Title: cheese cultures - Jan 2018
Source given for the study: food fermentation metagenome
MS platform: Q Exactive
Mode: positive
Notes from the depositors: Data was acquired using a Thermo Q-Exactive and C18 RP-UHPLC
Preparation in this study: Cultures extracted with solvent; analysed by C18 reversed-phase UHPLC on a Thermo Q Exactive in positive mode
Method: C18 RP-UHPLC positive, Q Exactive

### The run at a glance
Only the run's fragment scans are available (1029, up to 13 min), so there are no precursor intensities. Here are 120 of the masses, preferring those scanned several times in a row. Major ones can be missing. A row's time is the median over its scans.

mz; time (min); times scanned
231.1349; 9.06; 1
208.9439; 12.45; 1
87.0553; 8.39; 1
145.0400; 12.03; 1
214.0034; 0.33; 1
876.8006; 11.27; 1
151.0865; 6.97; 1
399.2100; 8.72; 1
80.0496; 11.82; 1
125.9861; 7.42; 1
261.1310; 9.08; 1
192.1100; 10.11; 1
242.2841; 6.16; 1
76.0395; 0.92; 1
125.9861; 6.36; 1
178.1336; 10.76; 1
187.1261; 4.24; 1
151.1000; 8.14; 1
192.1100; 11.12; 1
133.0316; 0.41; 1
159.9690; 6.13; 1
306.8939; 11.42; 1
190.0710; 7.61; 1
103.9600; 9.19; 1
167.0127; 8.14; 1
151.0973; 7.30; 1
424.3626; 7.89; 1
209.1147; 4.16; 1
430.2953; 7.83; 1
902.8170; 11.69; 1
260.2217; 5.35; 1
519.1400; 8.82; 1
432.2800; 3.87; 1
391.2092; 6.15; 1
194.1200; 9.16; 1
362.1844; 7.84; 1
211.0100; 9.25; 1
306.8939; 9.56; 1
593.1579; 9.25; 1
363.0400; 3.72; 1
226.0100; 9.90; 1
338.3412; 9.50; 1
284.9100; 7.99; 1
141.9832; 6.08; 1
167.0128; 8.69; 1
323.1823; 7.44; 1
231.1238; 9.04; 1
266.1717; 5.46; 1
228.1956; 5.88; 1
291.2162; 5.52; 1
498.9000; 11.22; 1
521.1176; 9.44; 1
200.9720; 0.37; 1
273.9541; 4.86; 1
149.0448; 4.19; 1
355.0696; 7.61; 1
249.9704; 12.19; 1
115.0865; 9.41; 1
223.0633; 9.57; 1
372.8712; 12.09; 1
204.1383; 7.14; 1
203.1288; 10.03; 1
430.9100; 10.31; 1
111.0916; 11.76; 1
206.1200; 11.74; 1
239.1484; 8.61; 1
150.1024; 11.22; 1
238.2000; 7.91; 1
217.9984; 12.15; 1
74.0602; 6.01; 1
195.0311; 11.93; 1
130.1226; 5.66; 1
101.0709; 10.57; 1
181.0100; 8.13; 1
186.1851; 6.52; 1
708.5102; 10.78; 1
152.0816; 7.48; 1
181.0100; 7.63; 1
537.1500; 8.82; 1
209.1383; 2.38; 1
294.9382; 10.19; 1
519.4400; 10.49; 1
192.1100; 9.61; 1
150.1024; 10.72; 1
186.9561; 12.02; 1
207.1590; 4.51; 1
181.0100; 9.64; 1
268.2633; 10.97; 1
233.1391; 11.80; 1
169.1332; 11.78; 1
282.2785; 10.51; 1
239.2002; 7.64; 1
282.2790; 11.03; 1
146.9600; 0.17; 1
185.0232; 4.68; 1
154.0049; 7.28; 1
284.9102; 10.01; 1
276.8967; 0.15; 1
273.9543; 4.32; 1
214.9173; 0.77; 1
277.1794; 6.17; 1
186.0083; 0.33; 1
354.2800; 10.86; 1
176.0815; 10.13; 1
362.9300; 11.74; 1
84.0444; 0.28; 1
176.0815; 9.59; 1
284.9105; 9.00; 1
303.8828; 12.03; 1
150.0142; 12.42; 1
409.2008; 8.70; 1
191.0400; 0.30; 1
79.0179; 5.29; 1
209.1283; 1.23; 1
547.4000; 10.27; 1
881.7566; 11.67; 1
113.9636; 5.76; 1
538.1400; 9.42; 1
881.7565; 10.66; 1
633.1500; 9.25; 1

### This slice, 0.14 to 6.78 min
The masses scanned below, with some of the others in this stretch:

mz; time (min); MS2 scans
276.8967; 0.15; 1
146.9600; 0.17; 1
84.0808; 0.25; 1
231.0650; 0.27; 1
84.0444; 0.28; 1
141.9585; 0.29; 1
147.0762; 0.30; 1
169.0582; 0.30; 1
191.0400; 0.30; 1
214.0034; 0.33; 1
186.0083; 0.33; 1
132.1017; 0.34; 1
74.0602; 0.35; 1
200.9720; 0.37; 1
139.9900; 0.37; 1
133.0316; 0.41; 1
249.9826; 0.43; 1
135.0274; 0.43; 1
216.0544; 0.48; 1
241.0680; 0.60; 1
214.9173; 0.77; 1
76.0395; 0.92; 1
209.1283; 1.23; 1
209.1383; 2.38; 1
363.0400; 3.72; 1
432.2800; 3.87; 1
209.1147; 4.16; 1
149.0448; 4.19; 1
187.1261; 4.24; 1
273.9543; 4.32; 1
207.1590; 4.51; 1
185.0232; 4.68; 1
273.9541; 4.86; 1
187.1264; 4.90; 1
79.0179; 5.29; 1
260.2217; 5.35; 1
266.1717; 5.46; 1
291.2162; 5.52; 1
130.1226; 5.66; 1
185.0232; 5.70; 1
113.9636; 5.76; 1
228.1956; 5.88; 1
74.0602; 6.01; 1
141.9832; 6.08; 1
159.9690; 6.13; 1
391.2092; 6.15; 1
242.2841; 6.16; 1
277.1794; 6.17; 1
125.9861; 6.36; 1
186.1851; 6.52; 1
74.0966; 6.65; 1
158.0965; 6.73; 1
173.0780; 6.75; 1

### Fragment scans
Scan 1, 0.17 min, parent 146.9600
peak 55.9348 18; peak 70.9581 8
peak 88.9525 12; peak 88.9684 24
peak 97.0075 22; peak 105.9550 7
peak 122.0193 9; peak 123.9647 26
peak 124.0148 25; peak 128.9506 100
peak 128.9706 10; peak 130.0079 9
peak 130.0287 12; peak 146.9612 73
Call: Reads as inorganic or metal-containing ion. Confidence 0.80.

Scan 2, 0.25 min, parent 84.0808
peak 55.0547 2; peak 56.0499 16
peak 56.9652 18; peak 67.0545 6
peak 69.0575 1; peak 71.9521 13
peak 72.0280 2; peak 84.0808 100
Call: Composition C5H10N+; not identified further.

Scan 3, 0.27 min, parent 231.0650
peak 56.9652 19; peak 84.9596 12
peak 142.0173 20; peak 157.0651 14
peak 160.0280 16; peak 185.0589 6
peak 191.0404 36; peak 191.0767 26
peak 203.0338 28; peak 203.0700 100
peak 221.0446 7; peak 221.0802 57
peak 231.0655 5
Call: Best ion formula, uncertain: C13H11O4+. Much of the strong signal is not assigned to this ion.

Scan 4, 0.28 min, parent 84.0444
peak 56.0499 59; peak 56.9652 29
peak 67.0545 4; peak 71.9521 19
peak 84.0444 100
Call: C4H6NO+; most likely C4H5NO as [M+H]+. No structure assigned. This scan alone may not settle the call. Confidence 0.75.
Peak assignments:
- 56.0499 C3H6N+
- 84.0444 C4H6NO+ precursor

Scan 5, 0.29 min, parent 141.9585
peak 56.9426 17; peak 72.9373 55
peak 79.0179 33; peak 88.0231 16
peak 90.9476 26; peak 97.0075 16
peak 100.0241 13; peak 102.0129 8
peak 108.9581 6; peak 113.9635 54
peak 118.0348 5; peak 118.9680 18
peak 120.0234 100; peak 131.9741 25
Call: Reads as inorganic or metal-containing ion. This scan alone may not settle the call. Confidence 0.78.

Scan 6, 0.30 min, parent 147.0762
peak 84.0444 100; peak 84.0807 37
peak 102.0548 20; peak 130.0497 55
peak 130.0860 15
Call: Level 2: Glutamine | C5H10N2O3 | [M+H]+ | N=C(O)CCC(N)C(=O)O.
Peak assignments:
- 84.0444 C4H6NO+
- 102.0548 C4H8NO2+
- 130.0497 C5H8NO3+

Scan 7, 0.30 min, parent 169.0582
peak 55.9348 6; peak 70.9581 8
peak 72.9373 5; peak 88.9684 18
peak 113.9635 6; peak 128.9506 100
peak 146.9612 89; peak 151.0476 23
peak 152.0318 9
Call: Elutes with scan 6, and together they fit one molecule, C5H10N2O3, as [M+H]+ there and [M+Na]+ here. So this ion is probably C5H10N2NaO3+.

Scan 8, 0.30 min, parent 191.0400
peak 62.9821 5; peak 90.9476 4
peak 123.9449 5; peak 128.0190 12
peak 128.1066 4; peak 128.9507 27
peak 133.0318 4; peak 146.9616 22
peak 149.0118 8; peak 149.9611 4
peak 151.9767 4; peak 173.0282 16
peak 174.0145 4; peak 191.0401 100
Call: Appears at about the same time as scan 6, and the two masses fit one molecule, C5H10N2O3, as [M+H]+ there and [M+2Na-H]+ here. From this scan alone: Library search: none. Formula: undetermined. Losses from the precursor: NH3 to 174.0145.

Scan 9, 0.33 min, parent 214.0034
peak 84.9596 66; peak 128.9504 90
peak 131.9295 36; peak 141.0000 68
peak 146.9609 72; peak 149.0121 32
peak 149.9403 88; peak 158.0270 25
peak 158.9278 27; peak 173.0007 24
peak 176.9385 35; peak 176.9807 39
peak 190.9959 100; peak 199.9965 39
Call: Reads as inorganic or metal-containing ion. Confidence 0.80.

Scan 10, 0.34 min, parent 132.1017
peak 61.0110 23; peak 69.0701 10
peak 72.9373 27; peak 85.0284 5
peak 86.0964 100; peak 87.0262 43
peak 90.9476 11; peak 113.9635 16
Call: C6H14NO2+; most likely C6H13NO2 as [M+H]+. No structure assigned. Much of the strong signal is not assigned to this ion.

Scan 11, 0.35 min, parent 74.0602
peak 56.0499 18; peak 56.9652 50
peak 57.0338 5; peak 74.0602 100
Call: C3H8NO+; most likely C3H7NO as [M+H]+. No structure assigned.

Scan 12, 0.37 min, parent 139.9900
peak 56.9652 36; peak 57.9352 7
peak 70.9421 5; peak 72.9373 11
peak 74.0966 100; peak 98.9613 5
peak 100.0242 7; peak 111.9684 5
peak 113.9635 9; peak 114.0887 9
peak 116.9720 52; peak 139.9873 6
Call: Reads as inorganic or metal-containing ion. Confidence 0.80.

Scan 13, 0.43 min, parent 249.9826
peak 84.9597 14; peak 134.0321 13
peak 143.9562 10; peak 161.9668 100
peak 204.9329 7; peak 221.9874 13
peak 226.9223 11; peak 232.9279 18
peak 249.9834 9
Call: Reads as inorganic or metal-containing ion. Confidence 0.80.

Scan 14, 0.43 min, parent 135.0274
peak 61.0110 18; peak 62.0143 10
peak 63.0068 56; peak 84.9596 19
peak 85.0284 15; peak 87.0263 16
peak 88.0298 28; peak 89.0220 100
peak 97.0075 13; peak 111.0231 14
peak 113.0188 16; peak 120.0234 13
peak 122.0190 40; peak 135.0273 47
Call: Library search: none. Formula: undetermined. Losses from the precursor: CH2O2 to 89.0220.

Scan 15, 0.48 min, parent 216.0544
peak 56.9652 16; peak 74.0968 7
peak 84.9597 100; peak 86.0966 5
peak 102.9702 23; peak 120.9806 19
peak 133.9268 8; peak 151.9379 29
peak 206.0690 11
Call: Reads as calcium adduct ion (CaC7H14NO4+). Confidence 0.83.

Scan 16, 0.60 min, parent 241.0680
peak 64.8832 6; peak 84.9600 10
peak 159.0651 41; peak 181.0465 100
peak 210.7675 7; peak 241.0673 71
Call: [M+Na]+ of C9H14O6; best candidate, uncertain: triacetin, CC(=O)OCC(COC(C)=O)OC(C)=O. Confidence 0.60.
Ranked candidates for C9H14O6 [M+Na]+:
- triacetin, CC(=O)OCC(COC(C)=O)OC(C)=O (60%)
- dimethyl 3-acetyloxypentanedioate, COC(=O)CC(CC(=O)OC)OC(C)=O (5%)
- none of these (35%)
Peak assignments:
- 159.0651 C7H11O4+
- 181.0465 C7H10NaO4+
- 241.0673 C9H14NaO6+ precursor

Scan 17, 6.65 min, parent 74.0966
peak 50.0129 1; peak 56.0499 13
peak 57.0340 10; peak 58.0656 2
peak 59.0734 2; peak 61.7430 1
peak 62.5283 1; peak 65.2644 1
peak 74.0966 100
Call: C4H12N+; most likely C4H11N as [M+H]+. No structure assigned.

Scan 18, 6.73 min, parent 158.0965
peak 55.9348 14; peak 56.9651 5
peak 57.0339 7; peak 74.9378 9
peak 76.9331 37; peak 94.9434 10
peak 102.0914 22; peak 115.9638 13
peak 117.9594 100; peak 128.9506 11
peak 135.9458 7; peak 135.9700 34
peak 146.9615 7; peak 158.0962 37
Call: Reads as inorganic or metal-containing ion. This scan alone may not settle the call. Confidence 0.78.

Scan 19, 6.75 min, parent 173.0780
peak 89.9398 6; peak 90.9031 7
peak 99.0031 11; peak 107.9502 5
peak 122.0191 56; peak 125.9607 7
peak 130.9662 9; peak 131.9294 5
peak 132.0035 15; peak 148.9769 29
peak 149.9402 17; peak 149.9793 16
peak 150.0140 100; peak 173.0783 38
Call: Best ion formula, uncertain: C6H14NaO4+. This spectrum alone may not be enough to confirm it. Much of the strong signal is not assigned to this ion.

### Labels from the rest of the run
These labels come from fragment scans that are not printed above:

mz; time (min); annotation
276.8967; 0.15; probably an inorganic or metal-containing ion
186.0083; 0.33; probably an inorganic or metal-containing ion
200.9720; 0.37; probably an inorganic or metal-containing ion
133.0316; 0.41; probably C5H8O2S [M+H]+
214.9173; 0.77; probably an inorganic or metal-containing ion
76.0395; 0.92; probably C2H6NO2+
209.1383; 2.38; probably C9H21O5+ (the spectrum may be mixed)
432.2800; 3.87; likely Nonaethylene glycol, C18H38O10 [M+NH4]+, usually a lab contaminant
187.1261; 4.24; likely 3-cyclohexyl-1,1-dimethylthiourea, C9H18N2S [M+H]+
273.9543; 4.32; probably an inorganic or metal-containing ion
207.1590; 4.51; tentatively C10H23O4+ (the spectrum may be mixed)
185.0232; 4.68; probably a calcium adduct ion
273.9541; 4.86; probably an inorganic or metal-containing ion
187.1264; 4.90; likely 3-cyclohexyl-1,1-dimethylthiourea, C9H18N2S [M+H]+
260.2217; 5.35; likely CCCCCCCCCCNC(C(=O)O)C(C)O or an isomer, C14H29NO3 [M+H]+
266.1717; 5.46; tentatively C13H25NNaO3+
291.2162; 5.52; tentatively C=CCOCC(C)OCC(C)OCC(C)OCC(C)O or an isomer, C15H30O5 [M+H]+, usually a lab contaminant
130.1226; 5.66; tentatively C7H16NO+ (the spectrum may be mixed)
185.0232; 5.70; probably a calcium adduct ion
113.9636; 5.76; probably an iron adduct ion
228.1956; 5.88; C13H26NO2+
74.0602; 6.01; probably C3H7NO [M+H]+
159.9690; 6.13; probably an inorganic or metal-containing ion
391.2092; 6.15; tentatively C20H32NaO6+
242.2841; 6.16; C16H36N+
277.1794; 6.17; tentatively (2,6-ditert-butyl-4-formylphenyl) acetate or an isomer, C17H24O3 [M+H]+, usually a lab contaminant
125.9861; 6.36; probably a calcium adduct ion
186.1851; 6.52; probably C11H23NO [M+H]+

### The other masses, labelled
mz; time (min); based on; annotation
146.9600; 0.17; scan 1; probably an inorganic or metal-containing ion
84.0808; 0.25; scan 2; probably C5H10N+
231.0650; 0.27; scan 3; tentatively C13H11O4+ (the spectrum may be mixed)
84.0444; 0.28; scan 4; probably C4H5NO [M+H]+
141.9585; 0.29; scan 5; probably an inorganic or metal-containing ion
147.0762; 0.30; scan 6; putatively Glutamine, C5H10N2O3 [M+H]+
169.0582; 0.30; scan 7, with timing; probably [M+Na]+ of the molecule that gives 147.0762 (putatively Glutamine)
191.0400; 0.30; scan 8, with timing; probably [M+2Na-H]+ of the molecule that gives 147.0762 (putatively Glutamine)
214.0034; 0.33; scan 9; probably an inorganic or metal-containing ion
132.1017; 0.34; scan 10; probably C6H13NO2 [M+H]+ (the spectrum may be mixed)
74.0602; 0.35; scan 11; probably C3H7NO [M+H]+
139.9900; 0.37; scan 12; probably an inorganic or metal-containing ion
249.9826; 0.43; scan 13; probably an inorganic or metal-containing ion
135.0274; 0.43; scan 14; unlabelled
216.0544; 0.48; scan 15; probably a calcium adduct ion
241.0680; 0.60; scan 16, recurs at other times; tentatively triacetin, C9H14O6 [M+Na]+ (perhaps background, or a peak's tail)
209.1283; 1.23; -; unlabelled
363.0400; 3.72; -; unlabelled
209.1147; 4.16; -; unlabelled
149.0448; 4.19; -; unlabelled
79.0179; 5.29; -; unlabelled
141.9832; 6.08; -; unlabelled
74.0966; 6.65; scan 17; probably C4H11N [M+H]+
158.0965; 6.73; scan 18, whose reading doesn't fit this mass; unlabelled
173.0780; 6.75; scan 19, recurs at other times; tentatively C6H14NaO4+ (the spectrum may be mixed) (perhaps background, or a peak's tail)

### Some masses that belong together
- At 0.30 min, 3 masses probably come from one molecule, putatively Glutamine (C5H10N2O3): 147.0762 [M+H]+, 169.0582 [M+Na]+ and 191.0400 [M+2Na-H]+.